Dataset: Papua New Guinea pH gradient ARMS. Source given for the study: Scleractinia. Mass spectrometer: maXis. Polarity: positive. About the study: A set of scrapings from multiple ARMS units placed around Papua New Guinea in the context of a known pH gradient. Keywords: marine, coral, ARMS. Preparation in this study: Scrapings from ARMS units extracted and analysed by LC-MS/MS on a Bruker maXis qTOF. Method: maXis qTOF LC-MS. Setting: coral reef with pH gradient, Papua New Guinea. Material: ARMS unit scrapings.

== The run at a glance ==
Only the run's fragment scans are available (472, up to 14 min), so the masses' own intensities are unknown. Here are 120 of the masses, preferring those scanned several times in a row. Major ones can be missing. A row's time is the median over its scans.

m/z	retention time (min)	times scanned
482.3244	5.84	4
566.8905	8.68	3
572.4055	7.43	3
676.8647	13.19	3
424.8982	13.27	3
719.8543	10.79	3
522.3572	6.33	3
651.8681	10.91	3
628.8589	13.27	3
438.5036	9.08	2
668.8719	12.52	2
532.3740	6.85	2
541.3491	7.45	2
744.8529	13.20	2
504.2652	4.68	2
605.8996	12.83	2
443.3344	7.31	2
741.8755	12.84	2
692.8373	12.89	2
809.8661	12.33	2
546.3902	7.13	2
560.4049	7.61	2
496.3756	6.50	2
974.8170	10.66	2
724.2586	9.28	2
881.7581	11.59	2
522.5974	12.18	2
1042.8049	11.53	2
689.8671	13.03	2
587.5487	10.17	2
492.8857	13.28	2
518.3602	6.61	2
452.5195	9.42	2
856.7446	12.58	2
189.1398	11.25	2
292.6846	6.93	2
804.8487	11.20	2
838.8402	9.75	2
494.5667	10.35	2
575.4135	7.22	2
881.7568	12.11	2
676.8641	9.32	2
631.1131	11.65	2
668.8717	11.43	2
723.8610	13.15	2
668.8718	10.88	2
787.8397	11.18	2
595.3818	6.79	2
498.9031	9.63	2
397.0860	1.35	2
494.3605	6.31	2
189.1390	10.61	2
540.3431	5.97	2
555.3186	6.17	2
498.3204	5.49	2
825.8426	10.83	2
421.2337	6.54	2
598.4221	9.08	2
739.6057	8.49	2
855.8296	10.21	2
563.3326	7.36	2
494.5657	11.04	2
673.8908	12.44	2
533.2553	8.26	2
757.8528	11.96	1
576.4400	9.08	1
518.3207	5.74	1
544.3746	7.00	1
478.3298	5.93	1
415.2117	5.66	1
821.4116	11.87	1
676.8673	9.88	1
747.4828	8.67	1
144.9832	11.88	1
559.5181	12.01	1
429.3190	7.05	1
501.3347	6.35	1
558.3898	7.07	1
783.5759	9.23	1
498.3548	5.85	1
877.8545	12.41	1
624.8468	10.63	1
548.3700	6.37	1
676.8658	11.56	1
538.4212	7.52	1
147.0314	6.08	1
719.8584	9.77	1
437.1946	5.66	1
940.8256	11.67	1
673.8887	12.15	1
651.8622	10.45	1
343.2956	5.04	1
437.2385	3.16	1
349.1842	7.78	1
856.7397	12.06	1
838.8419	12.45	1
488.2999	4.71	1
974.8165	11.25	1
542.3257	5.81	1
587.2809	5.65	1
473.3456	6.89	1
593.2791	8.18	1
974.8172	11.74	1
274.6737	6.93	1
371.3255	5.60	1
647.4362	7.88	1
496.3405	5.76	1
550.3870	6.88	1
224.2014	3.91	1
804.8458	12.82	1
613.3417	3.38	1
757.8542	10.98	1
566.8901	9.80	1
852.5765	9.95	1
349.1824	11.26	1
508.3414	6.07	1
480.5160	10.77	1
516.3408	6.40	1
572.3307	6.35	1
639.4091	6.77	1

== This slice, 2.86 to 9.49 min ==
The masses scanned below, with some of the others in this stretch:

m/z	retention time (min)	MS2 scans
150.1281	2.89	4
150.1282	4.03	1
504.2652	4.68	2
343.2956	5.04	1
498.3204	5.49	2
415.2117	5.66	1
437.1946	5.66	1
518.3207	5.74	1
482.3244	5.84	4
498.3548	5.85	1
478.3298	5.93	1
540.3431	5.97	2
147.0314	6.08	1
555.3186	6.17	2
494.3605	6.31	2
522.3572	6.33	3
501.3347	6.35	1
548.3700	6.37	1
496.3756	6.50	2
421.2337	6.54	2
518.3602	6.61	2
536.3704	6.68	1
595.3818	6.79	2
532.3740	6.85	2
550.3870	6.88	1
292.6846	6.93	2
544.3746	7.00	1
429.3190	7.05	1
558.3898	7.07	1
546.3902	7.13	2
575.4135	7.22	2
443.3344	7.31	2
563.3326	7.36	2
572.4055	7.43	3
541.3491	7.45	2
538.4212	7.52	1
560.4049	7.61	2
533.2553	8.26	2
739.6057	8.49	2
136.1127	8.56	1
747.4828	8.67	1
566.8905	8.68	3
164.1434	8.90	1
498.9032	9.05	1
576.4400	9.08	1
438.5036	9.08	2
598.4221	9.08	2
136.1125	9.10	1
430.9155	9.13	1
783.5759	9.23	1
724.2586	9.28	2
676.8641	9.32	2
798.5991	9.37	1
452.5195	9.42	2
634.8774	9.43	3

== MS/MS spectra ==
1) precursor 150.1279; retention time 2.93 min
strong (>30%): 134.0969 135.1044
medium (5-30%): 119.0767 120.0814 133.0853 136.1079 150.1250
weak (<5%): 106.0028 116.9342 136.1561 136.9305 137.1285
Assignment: The ion is C10H16N+.
Assigned peaks:
  120.0814 = C8H10N+ (loss of C2H6)
  134.0969 = C9H12N+ (loss of CH4)

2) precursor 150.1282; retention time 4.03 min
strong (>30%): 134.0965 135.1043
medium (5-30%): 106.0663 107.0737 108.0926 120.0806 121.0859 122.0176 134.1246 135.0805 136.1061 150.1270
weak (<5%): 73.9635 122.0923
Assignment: The ion is C10H16N+.
Assigned peaks:
  106.0663 = C7H8N+ (loss of C3H8)
  120.0806 = C8H10N+ (loss of C2H6)
  134.0965 = C9H12N+ (loss of CH4)
  150.1270 = C10H16N+ precursor

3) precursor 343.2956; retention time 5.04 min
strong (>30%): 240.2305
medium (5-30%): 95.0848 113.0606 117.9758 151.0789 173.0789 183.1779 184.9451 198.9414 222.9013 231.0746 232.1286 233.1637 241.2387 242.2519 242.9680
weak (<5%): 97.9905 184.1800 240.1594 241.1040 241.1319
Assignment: The ion is C19H39N2O3+.
Assigned peaks:
  95.0848 = C7H11+
  113.0606 = C6H9O2+
  240.2305 = C15H30NO+

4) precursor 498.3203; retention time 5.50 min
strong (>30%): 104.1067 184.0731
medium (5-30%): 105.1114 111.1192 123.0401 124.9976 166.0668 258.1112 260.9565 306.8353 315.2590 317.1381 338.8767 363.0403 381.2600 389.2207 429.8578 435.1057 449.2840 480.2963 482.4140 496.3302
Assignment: The ion is C23H49NO8P+.
Assigned peaks:
  104.1067 = C5H14NO+
  124.9976 = C2H6O4P+
  317.1381 = C11H26O8P+
  381.2600 = C22H37O5+

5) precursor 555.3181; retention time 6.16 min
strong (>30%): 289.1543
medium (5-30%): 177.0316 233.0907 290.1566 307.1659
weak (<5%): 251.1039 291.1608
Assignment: The ion is C24H54NaO8P2+.

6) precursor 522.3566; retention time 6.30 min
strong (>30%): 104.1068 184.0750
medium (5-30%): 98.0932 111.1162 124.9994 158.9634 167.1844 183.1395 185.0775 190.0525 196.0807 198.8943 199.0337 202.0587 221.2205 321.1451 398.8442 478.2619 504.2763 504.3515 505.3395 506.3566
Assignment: The ion is C26H53NO7P+.
Assigned peaks:
  104.1068 = C5H14NO+
  111.1162 = C8H15+
  124.9994 = C2H6O4P+
  183.1395 = C11H19O2+
  184.0750 = C12H10NO+
  199.0337 = C5H12O6P+
  321.1451 = C14H26O6P+

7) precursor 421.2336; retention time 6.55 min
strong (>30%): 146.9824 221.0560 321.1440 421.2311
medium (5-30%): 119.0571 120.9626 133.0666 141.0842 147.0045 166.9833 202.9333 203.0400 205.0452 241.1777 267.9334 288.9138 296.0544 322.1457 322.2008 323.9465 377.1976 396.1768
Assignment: [M+Na]+ of C18H39O7P; best candidate, uncertain: Tri(butoxyethyl)phosphate, CCCCOCCOP(=O)(OCCOCCCC)OCCOCCCC.
Ranked candidates for C18H39O7P [M+Na]+:
  0.65 Tri(butoxyethyl)phosphate, CCCCOCCOP(=O)(OCCOCCCC)OCCOCCCC
  0.35 not listed
Assigned peaks:
  321.1440 = C12H27NaO6P+
  421.2311 = C18H39NaO7P+ precursor

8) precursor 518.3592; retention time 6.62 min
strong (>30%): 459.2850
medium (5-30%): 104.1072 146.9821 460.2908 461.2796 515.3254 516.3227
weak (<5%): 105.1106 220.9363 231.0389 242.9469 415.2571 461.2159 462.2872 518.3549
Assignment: Likely formula C25H54NO6P ([M+Na]+, ion C25H54NNaO6P+).
Assigned peaks:
  104.1072 = C5H14NO+
  415.2571 = C20H41NaO5P+
  459.2850 = C22H45NaO6P+ (loss of C3H9N)
  518.3549 = C25H54NNaO6P+ precursor

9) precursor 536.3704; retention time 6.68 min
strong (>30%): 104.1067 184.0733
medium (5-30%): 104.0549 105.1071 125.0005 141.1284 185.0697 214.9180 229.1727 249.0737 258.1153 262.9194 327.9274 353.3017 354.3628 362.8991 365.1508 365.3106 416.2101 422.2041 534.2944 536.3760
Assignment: Tentatively the lipid LPC 19:1 (C27H54NO7P, [M+H]+).
Assigned peaks:
  104.1067 = C5H14NO+
  125.0005 = C2H6O4P+
  141.1284 = C9H17O+
  353.3017 = C22H41O3+

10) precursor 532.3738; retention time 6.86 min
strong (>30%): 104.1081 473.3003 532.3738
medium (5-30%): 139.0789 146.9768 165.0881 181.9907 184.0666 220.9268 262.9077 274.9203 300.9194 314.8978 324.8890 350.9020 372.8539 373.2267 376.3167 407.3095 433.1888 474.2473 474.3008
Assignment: Tentatively the lipid LPC O-18:0 (C26H56NO6P, [M+Na]+).
Assigned peaks:
  104.1081 = C5H14NO+
  473.3003 = C23H47NaO6P+ (loss of C3H9N)
  532.3738 = C26H56NNaO6P+ precursor

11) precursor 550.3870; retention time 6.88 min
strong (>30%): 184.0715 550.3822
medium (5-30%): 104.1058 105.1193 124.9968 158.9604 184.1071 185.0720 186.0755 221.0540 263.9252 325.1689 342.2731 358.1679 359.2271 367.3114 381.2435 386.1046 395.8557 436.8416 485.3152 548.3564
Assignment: Tentatively the lipid LPC 20:1 or its isomer PC O-20:1 (C28H56NO7P, [M+H]+).
Assigned peaks:
  104.1058 = C5H14NO+
  184.0715 = C5H15NO4P+
  184.1071 = C6H19NO3P+
  221.0540 = C8H14O5P+
  381.2435 = C18H38O6P+
  550.3822 = C28H57NO7P+ precursor

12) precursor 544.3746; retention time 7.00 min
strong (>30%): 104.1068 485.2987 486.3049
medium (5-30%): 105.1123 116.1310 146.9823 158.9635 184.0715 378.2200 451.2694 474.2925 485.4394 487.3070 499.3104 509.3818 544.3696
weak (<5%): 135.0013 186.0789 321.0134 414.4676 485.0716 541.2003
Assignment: Likely formula C27H56NO6P ([M+Na]+, ion C27H56NNaO6P+).
Assigned peaks:
  104.1068 = C5H14NO+
  474.2925 = C22H46NNaO6P+ (loss of C5H10)
  485.2987 = C24H47NaO6P+ (loss of C3H9N)
  499.3104 = C25H49NaO6P+ (loss of C2H7N)
  544.3696 = C27H56NNaO6P+ precursor

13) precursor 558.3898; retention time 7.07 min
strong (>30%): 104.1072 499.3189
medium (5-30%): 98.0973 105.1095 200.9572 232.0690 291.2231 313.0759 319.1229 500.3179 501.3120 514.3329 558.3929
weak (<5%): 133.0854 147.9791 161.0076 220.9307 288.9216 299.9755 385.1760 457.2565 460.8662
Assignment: Tentatively the lipid LPC O-20:1 (C28H58NO6P, [M+Na]+).
Assigned peaks:
  98.0973 = C6H12N+
  104.1072 = C5H14NO+
  147.9791 = C3H3NO4P+
  232.0690 = C7H16NNaO4P+
  499.3189 = C25H49NaO6P+ (loss of C3H9N)
  558.3929 = C28H58NNaO6P+ precursor

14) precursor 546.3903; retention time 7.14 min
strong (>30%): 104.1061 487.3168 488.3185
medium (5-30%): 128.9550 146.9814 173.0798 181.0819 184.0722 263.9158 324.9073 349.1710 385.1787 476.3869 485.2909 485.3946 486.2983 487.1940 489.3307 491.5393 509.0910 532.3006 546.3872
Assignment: Likely formula C27H58NO6P ([M+Na]+, ion C27H58NNaO6P+). Likely class: Glycerophospholipids.
Ranked candidates for C27H58NO6P [M+Na]+:
  0.49 Edelfosine, CCCCCCCCCCCCCCCCCCOCC(COP(=O)([O-])OCC[N+](C)(C)C)OC
  0.03 PC(O-1:0/O-18:0), CCCCCCCCCCCCCCCCCCOC(COC)COP(=O)([O-])OCC[N+](C)(C)C
  0.48 not listed
Assigned peaks:
  104.1061 = C5H14NO+
  146.9814 = C2H5NaO4P+
  349.1710 = C14H31NaO6P+
  476.3869 = C26H55NO4P+ (loss of CH3NaO2)
  487.3168 = C24H49NaO6P+ (loss of C3H9N)
  489.3307 = C24H51NaO6P+ (loss of C3H7N)
  546.3872 = C27H58NNaO6P+ precursor

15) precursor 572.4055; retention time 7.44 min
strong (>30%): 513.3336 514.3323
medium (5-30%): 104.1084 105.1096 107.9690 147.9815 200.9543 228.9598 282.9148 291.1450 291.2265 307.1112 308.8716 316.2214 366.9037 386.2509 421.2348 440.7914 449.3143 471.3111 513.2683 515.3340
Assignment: Ion formula probably C29H60NNaO6P+.
Ranked candidates for C29H60NO6P [M+Na]+:
  0.33 CCCCCCCCCCCCCCCCCCOCC1(COP(=O)([O-])OCC[N+](C)(C)C)CCCO1
  0.06 2-acetyloxydocosyl 2-(trimethylazaniumyl)ethyl phosphate, CCCCCCCCCCCCCCCCCCCCC(COP(=O)([O-])OCC[N+](C)(C)C)OC(C)=O
  0.61 not listed
Assigned peaks:
  104.1084 = C5H14NO+
  291.2265 = C17H32NaO2+
  449.3143 = C27H46O3P+
  513.3336 = C26H51NaO6P+ (loss of C3H9N)

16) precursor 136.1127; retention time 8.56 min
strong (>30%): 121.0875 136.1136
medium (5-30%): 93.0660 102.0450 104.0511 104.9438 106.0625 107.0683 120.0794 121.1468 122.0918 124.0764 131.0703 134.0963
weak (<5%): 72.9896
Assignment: The ion is C9H14N+. A better scan would help confirm this.

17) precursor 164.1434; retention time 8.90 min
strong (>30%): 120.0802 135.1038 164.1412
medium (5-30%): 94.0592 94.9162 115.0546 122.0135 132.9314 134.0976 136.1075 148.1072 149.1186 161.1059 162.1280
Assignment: Likely formula C11H17N ([M+H]+, ion C11H18N+).
Assigned peaks:
  120.0802 = C8H10N+ (loss of C3H8)
  134.0976 = C9H12N+ (loss of C2H6)
  164.1412 = C11H18N+ precursor

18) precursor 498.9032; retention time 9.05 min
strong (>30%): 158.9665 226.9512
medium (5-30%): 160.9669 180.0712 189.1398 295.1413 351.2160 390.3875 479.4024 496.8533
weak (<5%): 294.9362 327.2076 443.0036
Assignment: Reads as salt cluster ion.

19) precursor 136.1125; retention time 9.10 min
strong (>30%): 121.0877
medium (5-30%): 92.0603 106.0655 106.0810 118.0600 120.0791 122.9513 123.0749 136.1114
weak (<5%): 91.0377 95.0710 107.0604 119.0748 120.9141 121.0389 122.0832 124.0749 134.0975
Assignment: The ion is C9H14N+.
Assigned peaks:
  106.0655 = C7H8N+ (loss of C2H6)
  120.0791 = C8H10N+ (loss of CH4)
  136.1114 = C9H14N+ precursor

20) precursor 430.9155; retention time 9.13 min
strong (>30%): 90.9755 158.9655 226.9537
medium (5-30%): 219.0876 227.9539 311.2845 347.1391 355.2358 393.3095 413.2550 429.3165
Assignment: Reads as salt cluster ion. A better scan would help confirm this.

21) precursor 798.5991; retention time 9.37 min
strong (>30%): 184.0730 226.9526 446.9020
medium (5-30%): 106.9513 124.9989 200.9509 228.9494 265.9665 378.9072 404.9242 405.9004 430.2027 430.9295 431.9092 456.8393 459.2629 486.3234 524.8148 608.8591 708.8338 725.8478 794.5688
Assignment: Likely formula C45H84NO8P ([M+H]+, ion C45H85NO8P+). Some main peaks are unassigned, so the spectrum may be mixed.

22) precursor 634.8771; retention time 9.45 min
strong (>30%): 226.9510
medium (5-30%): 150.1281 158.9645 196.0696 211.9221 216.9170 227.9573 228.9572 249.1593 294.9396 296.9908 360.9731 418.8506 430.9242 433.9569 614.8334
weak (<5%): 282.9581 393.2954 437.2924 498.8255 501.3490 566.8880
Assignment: Reads as salt cluster ion. A better scan would help confirm this.

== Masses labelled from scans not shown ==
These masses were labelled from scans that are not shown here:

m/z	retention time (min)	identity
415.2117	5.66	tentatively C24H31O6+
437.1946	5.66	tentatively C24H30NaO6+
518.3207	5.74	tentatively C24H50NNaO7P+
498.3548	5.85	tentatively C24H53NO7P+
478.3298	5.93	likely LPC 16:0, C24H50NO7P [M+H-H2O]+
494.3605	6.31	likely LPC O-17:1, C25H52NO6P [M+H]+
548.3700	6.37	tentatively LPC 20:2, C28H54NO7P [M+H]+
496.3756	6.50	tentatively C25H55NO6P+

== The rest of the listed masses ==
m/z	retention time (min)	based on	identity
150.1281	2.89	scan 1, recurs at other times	C10H16N+ (perhaps background, or a peak's tail)
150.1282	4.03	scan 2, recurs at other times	C10H16N+ (perhaps background, or a peak's tail)
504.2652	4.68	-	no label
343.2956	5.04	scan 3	C19H39N2O3+
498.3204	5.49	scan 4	C23H49NO8P+
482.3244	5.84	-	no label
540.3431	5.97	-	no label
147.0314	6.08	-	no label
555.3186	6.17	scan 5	C24H54NaO8P2+
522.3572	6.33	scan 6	C26H53NO7P+
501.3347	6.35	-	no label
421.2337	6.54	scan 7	tentatively Tri(butoxyethyl)phosphate, C18H39O7P [M+Na]+, usually a lab contaminant
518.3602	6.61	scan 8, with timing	probably C25H54NO6P [M+Na]+, though it may just be [M+H-H2O]+ of the molecule that gives 536.3704 (tentatively LPC 19:1)
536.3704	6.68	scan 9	tentatively LPC 19:1, C27H54NO7P [M+H]+
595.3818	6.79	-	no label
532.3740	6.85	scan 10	tentatively LPC O-18:0, C26H56NO6P [M+Na]+
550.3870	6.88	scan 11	tentatively LPC 20:1 or its isomer PC O-20:1, C28H56NO7P [M+H]+
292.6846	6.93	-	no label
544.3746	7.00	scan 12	probably C27H56NO6P [M+Na]+
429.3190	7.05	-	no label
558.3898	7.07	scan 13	tentatively LPC O-20:1, C28H58NO6P [M+Na]+
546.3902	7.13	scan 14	probably C27H58NO6P [M+Na]+
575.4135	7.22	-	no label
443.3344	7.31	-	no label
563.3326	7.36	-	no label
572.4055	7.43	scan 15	tentatively C29H60NNaO6P+
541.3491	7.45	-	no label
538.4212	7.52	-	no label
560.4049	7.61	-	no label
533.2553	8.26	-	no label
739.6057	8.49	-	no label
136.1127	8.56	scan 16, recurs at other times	probably C9H14N+ (perhaps background, or a peak's tail)
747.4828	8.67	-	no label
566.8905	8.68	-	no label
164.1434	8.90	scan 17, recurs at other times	probably C11H17N [M+H]+ (perhaps background, or a peak's tail)
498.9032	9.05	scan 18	probably a salt cluster ion
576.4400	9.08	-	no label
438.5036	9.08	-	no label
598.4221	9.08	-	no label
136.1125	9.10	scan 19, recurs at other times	C9H14N+ (perhaps background, or a peak's tail)
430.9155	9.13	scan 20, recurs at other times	probably a salt cluster ion (perhaps background, or a peak's tail)
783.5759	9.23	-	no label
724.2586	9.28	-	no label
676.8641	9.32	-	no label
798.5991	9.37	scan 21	probably C45H84NO8P [M+H]+ (the spectrum may be mixed)
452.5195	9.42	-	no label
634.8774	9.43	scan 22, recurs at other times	probably a salt cluster ion (perhaps background, or a peak's tail)